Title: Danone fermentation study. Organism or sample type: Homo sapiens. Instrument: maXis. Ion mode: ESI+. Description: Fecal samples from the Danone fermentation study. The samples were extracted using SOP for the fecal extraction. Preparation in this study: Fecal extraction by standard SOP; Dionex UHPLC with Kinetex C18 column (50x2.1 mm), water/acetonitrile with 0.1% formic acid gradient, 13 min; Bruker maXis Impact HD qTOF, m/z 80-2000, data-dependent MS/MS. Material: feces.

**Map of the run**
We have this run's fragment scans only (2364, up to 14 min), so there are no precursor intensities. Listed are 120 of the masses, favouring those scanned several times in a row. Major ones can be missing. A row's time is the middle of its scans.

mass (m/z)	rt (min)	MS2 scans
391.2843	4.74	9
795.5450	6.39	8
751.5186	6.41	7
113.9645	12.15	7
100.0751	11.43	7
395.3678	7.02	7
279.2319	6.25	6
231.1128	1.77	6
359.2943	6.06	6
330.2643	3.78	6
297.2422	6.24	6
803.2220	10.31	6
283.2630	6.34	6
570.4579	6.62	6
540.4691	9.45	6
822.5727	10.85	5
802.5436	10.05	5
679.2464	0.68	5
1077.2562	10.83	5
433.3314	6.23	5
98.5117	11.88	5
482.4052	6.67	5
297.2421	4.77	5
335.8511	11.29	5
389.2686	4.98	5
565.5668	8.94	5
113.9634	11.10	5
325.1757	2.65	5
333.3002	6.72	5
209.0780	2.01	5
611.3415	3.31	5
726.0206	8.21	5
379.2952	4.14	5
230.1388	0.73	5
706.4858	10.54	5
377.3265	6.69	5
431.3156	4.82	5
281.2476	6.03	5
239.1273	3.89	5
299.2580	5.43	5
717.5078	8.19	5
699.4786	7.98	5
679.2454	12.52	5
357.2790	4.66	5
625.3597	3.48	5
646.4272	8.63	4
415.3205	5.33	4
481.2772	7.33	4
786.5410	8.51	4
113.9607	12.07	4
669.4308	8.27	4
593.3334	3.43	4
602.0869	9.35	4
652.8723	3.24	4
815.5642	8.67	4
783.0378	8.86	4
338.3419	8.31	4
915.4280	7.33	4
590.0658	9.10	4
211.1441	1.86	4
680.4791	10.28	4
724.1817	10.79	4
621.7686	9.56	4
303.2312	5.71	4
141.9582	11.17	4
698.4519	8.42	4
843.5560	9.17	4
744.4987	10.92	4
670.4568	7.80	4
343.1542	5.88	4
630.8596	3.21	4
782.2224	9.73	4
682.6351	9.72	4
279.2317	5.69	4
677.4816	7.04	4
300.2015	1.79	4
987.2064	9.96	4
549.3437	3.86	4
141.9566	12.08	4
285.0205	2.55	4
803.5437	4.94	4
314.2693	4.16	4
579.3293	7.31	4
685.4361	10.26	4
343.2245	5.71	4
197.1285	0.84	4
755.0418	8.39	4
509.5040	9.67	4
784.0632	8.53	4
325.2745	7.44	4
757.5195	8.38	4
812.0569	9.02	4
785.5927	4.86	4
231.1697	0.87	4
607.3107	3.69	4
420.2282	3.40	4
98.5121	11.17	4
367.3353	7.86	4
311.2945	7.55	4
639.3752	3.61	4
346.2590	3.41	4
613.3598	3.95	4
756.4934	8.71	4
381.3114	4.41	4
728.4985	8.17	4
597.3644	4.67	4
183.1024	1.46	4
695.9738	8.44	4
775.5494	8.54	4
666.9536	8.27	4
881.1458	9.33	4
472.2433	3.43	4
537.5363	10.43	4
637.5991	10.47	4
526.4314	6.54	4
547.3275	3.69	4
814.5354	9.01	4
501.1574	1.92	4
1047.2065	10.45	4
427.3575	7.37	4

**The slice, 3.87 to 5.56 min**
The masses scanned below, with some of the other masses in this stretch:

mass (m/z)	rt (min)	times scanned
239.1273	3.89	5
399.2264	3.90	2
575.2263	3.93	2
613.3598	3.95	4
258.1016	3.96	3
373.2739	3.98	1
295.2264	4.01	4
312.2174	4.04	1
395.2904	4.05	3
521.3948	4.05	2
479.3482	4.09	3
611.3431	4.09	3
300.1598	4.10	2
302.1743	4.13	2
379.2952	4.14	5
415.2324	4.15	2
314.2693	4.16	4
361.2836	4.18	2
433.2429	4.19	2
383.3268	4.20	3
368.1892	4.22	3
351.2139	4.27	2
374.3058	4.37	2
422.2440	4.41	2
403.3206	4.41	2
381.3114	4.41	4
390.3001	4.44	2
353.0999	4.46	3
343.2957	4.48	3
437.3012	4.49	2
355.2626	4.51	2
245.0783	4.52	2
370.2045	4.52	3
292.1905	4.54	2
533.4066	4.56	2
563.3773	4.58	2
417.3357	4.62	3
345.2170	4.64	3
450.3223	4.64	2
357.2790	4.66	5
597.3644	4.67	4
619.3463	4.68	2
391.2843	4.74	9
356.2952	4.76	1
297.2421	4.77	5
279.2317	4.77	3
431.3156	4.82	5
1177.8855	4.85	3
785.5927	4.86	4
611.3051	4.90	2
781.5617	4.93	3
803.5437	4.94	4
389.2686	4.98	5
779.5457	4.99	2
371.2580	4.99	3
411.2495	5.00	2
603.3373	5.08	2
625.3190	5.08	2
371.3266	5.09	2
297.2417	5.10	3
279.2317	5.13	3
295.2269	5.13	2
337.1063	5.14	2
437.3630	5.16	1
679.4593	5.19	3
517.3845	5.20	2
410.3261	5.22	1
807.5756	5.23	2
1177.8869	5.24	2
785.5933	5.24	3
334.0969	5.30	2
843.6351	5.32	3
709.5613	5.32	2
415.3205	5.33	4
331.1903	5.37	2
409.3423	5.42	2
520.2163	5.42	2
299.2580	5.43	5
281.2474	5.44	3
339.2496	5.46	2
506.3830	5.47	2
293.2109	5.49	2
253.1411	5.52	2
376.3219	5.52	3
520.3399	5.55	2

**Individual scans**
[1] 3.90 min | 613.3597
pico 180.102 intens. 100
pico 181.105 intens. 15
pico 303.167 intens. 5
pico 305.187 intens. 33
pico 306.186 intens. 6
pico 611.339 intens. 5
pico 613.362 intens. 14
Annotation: Ion formula probably C33H49N4O7+. (p = 0.70)

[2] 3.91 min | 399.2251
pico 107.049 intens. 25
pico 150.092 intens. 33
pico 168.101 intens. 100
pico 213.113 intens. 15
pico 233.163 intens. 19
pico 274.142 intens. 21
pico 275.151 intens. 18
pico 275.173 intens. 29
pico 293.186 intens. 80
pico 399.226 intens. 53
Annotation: By mass alone: 107.049 C7H7O+.

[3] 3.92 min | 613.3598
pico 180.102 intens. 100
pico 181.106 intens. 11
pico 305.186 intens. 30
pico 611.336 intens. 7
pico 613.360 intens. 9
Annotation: Ion formula probably C33H49N4O7+. (p = 0.70)

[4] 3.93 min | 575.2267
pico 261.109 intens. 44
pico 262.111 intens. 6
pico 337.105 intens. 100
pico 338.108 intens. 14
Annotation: Ion formula probably C31H36NaO9+. (p = 0.60)

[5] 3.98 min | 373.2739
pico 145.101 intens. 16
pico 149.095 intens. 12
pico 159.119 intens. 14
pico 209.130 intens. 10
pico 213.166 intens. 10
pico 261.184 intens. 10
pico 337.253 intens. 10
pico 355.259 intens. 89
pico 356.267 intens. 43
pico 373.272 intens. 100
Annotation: The ion is C24H37O3+.

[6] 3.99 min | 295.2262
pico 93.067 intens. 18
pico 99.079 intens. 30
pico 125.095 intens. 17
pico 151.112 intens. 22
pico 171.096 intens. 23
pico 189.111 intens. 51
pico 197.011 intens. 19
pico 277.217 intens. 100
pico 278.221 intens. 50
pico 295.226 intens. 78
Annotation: The ion is C18H31O3+.

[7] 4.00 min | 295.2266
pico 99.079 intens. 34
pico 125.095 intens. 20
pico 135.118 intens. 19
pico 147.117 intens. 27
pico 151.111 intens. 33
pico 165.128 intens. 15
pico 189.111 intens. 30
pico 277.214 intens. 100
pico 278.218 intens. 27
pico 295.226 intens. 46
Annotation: The ion is C18H31O3+.

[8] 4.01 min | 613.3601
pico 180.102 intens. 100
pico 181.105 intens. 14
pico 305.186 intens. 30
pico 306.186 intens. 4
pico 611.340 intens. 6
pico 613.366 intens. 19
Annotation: C33H49N4O7+; most likely C33H48N4O7 as [M+H]+. No structure assigned. (p = 0.70) Class: Tetrapyrroles and derivatives.

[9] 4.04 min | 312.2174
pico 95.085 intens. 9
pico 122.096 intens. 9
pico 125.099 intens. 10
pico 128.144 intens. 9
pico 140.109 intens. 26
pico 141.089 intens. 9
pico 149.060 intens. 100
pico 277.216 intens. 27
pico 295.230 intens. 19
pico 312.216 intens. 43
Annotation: By mass alone: 122.096 C8H12N+, 95.085 C7H11+.

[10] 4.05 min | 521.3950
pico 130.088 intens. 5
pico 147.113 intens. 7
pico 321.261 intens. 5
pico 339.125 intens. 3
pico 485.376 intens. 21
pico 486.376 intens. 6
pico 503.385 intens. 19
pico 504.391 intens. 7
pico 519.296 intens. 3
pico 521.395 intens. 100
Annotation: Mass differences fit H2O to 503.385. The ion is C30H53N2O5+. A better scan would help confirm this.

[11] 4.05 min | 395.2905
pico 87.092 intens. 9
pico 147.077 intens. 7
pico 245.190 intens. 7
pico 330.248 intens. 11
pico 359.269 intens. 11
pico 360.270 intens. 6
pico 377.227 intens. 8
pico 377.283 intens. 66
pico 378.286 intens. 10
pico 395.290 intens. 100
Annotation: Mass differences fit 2 H2O to 359.269. C22H39N2O4+; most likely C22H38N2O4 as [M+H]+. No structure assigned.

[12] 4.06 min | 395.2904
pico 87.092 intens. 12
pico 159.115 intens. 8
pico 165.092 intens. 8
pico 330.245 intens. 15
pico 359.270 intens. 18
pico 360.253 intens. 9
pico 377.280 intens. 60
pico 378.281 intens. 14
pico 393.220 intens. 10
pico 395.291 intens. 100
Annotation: Mass differences fit H2O to 377.280, H2O + NH3 to 360.253, 2 H2O to 359.270. C22H39N2O4+; most likely C22H38N2O4 as [M+H]+. No structure assigned. A better scan would help confirm this. (p = 0.74)

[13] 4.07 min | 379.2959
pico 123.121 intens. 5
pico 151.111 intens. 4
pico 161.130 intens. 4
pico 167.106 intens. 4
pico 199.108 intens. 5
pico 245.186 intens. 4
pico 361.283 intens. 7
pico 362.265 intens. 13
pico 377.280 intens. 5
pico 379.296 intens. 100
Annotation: Ion formula probably C22H39N2O3+. A better scan would help confirm this.

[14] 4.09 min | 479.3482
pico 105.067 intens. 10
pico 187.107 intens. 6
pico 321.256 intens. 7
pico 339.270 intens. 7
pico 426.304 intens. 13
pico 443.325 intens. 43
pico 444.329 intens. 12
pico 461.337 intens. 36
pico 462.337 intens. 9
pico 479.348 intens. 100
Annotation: Mass differences fit H2O to 461.337, 2 H2O to 443.325. The ion is C27H47N2O5+. A better scan would help confirm this. (p = 0.92).
Chance of each structure for C27H46N2O5 [M+H]+: CC(CCC(=O)NCCC(=O)NO)C1CCC2C3C(O)CC4CC(O)CCC4(C)C3CCC12C 15% | CC(NC(=O)CCC(C)C1CCC2C3C(O)CC4CC(O)CCC4(C)C3CCC12C)C(=O)NO 11% | CC(CCC(=O)NC(CO)C(N)=O)C1CCC2C3CCC4CC(O)CCC4(C)C3CC(O)C12C (in silico) 3% | none of these 71%

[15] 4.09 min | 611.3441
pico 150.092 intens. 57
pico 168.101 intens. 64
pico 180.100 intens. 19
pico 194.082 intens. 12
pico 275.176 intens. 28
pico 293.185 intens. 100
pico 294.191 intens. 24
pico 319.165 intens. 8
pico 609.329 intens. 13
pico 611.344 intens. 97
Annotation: C33H47N4O7+; most likely C33H46N4O7 as [M+H]+. No structure assigned. A better scan would help confirm this. (p = 0.79)

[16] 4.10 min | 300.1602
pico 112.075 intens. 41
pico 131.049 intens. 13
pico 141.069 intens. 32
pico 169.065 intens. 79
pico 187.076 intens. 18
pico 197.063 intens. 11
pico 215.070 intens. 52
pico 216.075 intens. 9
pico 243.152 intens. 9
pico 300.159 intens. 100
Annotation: [M+H]+ of C18H21NO3; best candidate, uncertain: O=C(C=CC=CC=Cc1ccc(O)c(O)c1)N1CCCCC1. (p = 0.64).
Chance of each structure for C18H21NO3 [M+H]+: O=C(C=CC=CC=Cc1ccc(O)c(O)c1)N1CCCCC1 64% | none of these 36%

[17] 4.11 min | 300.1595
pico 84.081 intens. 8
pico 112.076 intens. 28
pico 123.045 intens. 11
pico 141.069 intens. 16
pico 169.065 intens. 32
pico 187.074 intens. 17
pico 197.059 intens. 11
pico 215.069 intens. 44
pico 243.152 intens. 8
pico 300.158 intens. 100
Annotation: [M+H]+ of C18H21NO3; best candidate, uncertain: O=C(C=CC=CC=Cc1ccc(O)c(O)c1)N1CCCCC1. (p = 0.51).
Chance of each structure for C18H21NO3 [M+H]+: O=C(C=CC=CC=Cc1ccc(O)c(O)c1)N1CCCCC1 51% | none of these 49%

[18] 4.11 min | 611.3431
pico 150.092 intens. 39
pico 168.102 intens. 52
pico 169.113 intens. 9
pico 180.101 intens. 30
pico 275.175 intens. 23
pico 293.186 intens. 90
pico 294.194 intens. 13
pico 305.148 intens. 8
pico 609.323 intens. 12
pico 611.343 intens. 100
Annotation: C33H47N4O7+; most likely C33H46N4O7 as [M+H]+. No structure assigned. (p = 0.79)

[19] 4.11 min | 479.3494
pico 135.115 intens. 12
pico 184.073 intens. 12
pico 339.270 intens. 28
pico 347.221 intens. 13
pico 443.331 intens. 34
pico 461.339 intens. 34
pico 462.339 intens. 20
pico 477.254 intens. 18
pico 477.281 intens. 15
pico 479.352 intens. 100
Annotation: Mass differences fit H2O to 461.339.

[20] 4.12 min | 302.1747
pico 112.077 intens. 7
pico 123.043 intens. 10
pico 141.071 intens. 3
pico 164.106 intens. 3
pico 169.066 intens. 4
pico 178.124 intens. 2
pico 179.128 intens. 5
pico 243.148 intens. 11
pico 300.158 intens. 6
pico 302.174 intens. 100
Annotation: Ion formula probably C18H24NO3+. A better scan would help confirm this.

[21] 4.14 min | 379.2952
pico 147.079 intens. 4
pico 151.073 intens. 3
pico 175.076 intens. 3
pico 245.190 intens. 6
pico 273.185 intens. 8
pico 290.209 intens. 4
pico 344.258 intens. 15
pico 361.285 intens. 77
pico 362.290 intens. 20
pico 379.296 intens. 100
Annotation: Mass differences fit H2O to 361.285, H2O + NH3 to 344.258. Ion formula probably C22H39N2O3+. A better scan would help confirm this. (p = 0.88)

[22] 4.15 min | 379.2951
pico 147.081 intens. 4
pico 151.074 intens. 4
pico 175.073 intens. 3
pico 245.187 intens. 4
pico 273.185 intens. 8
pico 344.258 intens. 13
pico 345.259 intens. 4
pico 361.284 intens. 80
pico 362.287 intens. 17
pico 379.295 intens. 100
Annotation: Mass differences fit H2O to 361.284, H2O + NH3 to 344.258. C22H39N2O3+; most likely C22H38N2O3 as [M+H]+. No structure assigned. (p = 0.80)

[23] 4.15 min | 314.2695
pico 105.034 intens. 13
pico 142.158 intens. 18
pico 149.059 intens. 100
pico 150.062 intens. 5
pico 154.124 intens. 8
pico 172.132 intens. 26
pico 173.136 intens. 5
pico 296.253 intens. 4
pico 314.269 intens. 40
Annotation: C18H36NO3+; most likely C18H35NO3 as [M+H]+. No structure assigned.

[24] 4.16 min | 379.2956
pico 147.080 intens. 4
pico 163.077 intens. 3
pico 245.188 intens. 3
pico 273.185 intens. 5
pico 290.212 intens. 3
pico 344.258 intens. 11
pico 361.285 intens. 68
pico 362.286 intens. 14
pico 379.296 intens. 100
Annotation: Mass differences fit H2O to 361.285, H2O + NH3 to 344.258. C22H39N2O3+; most likely C22H38N2O3 as [M+H]+. No structure assigned. (p = 0.81)

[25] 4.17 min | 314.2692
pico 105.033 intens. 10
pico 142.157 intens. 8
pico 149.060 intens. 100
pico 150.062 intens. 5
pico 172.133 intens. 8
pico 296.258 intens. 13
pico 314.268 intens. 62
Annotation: Mass differences fit H2O to 296.258. The ion is C18H36NO3+. A better scan would help confirm this.

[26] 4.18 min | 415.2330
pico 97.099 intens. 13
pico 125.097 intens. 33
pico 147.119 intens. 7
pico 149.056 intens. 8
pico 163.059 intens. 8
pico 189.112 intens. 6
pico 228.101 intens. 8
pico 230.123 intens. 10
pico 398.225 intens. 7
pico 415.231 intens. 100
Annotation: The ion is C21H35O8+. A better scan would help confirm this.

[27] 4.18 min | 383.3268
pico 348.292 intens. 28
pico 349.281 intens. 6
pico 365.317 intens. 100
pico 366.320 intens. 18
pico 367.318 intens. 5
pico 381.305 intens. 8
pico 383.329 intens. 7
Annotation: Mass differences fit H2O to 365.317. Ion formula probably C22H43N2O3+. A better scan would help confirm this.

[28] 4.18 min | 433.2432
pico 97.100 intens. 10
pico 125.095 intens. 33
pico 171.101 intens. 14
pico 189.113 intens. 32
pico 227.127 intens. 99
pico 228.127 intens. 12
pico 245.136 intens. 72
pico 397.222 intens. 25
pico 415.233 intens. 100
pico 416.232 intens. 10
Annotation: Mass differences fit 2 H2O to 397.222. Ion formula probably C21H37O9+. A better scan would help confirm this.

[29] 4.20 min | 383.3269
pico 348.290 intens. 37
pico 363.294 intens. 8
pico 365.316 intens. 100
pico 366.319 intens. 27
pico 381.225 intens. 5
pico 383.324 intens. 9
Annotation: Mass differences fit H2O to 365.316, H2O + NH3 to 348.290. Ion formula probably C22H43N2O3+. A better scan would help confirm this. (p = 0.70)

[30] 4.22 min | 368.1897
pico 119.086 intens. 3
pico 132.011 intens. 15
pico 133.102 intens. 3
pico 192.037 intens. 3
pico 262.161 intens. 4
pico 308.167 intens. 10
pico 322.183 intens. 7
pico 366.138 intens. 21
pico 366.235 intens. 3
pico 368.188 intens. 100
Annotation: Mass differences fit CH2O2 to 322.183, C2H4O2 to 308.167.

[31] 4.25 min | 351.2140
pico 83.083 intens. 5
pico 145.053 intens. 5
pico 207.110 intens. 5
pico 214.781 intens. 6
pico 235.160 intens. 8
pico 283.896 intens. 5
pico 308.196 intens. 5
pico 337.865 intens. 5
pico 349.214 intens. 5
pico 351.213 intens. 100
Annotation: The ion is C18H32NaO5+. Another ion of the same compound would help confirm this.

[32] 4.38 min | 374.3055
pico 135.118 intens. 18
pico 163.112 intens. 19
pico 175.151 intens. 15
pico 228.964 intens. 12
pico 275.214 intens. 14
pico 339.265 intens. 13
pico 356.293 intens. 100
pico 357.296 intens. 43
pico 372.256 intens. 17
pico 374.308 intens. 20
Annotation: Mass differences fit H2O to 356.293. C24H40NO2+; most likely C24H39NO2 as [M+H]+. No structure assigned.

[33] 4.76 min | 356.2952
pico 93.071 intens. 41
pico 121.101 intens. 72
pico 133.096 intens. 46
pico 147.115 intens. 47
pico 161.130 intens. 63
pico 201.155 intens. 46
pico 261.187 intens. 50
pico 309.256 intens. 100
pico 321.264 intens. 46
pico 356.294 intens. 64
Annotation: By mass alone: 133.096 C5H13N2O2+, 121.101 C9H13+.

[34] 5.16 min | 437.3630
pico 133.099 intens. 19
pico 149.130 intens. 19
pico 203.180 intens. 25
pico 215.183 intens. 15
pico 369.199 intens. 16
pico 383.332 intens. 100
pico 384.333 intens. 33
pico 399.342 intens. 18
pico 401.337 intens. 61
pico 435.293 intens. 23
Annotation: Ion formula probably C27H49O4+. Another ion of the same compound would help confirm this.

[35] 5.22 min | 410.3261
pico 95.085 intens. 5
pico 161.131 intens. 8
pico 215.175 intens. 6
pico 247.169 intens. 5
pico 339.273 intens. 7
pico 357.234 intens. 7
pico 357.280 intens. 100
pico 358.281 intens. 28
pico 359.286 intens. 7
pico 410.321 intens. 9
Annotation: The ion is C24H44NO4+. Another ion of the same compound would help confirm this.

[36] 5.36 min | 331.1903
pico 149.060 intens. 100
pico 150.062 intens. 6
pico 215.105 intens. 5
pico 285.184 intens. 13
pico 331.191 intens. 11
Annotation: Mass differences fit CH2O2 to 285.184. [M+H]+ of C20H26O4; best candidate, uncertain: Carnosol, CC(C)c1cc2c(c(O)c1O)C13CCCC(C)(C)C1CC2OC3=O. (p = 0.59).
Chance of each structure for C20H26O4 [M+H]+: Carnosol, CC(C)c1cc2c(c(O)c1O)C13CCCC(C)(C)C1CC2OC3=O 59% | CC(C)c1cc(O)c2c(c1O)C1CC3C(C)(C)CCCC23C(=O)O1 13% | CC(C)C1=CC(=O)C2=C(CCC3C(C)(C(=O)O)CCCC23C)C1=O 6% | CC(C)c1c(O)cc2c(c1O)C1CC3C(C)(C)CCCC23C(=O)O1 5% | none of these 17%

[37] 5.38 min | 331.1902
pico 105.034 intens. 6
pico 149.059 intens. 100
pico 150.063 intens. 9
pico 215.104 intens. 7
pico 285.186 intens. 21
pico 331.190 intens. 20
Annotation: C20H27O4+; most likely C20H26O4 as [M+H]+. No structure assigned. A better scan would help confirm this. (p = 0.78)

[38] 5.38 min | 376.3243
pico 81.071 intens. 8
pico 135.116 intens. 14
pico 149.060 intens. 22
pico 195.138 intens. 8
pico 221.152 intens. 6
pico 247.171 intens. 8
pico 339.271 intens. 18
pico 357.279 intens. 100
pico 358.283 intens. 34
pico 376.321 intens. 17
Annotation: Unassigned.

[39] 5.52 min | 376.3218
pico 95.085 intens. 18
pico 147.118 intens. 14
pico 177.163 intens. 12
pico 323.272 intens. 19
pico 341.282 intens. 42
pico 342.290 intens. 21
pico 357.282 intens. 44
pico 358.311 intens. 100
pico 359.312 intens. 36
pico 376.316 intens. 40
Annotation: Mass differences fit H2O to 358.311. Tentatively CC(CCC(N)=O)C1CCC2C3CCC4CC(O)CCC4(C)C3CCC12C or a related isomer (C24H41NO2, [M+H]+). (p = 0.51).
Chance of each structure for C24H41NO2 [M+H]+: CC(CCC(N)=O)C1CCC2C3CCC4CC(O)CCC4(C)C3CCC12C 36% | CC(CCC(N)=O)C1CCC2C3C(O)CC4CCCCC4(C)C3CCC12C 17% | none of these 47%

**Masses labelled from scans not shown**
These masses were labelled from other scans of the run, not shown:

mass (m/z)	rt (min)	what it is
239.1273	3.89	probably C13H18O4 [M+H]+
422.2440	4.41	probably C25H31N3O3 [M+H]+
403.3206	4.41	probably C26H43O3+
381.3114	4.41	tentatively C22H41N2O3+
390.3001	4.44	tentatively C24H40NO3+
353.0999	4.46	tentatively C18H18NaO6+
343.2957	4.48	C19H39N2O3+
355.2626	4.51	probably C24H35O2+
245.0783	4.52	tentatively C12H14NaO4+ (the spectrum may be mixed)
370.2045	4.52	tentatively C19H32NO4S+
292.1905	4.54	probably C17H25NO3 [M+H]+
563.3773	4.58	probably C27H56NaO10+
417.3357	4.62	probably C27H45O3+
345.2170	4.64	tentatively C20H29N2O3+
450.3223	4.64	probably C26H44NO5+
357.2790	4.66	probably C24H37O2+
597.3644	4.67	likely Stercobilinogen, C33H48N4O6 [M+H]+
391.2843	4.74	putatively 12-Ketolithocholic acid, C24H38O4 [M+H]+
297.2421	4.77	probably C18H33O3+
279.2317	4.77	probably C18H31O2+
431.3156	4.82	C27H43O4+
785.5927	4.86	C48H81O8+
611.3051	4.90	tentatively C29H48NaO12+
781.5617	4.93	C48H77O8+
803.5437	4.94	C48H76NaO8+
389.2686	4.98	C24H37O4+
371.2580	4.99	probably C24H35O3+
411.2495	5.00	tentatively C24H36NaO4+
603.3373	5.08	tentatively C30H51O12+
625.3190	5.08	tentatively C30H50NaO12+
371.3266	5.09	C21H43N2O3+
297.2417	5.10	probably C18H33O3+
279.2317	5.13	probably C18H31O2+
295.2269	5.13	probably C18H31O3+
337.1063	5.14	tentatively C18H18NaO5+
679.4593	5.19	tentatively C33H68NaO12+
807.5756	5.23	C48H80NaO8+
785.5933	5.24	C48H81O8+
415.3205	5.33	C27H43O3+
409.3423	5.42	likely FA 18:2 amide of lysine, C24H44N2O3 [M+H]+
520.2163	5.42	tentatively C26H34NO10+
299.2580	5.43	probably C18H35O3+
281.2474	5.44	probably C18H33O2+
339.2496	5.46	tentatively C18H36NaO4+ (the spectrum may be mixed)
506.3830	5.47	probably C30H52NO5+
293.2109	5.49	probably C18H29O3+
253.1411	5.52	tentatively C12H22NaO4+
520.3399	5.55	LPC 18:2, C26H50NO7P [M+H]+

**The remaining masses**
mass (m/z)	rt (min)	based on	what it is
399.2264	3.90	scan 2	unassigned
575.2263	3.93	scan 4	tentatively C31H36NaO9+
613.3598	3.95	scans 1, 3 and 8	probably C33H48N4O7 [M+H]+
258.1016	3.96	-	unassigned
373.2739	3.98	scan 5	probably C24H37O3+
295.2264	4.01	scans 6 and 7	probably C18H31O3+
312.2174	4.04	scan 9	unassigned
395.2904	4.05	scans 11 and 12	probably C22H38N2O4 [M+H]+
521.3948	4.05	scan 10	probably C30H53N2O5+
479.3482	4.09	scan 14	probably C27H47N2O5+
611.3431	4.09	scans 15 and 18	probably C33H46N4O7 [M+H]+
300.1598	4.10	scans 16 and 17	tentatively O=C(C=CC=CC=Cc1ccc(O)c(O)c1)N1CCCCC1, C18H21NO3 [M+H]+
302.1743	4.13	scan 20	tentatively C18H24NO3+
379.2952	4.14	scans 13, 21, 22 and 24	probably C22H38N2O3 [M+H]+
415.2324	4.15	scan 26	probably C21H35O8+
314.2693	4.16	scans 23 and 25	probably C18H35NO3 [M+H]+
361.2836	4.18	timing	probably [M+H-H2O]+ of the molecule that gives 379.2952 (C22H38N2O3)
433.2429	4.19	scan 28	tentatively C21H37O9+
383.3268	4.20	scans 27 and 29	tentatively C22H43N2O3+
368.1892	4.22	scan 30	unassigned
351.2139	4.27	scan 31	probably C18H32NaO5+
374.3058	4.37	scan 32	probably C24H39NO2 [M+H]+
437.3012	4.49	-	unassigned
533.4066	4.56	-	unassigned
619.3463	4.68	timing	probably [M+Na]+ of the molecule that gives 597.3644 (likely Stercobilinogen)
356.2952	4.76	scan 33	unassigned
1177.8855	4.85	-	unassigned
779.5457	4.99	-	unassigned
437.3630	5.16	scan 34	tentatively C27H49O4+
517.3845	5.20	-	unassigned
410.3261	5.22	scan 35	probably C24H44NO4+
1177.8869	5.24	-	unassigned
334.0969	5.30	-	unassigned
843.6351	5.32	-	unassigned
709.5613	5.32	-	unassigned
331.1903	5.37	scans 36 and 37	tentatively Carnosol, C20H26O4 [M+H]+
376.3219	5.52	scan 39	tentatively CC(CCC(N)=O)C1CCC2C3CCC4CC(O)CCC4(C)C3CCC12C or an isomer, C24H41NO2 [M+H]+

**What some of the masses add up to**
- At 4.14 min, 2 masses probably come from one molecule, C22H38N2O3: 379.2952 [M+H]+ and 361.2836 [M+H-H2O]+.
- At 4.67 min, 2 masses probably come from one molecule, likely Stercobilinogen (C33H48N4O6): 597.3644 [M+H]+ and 619.3463 [M+Na]+.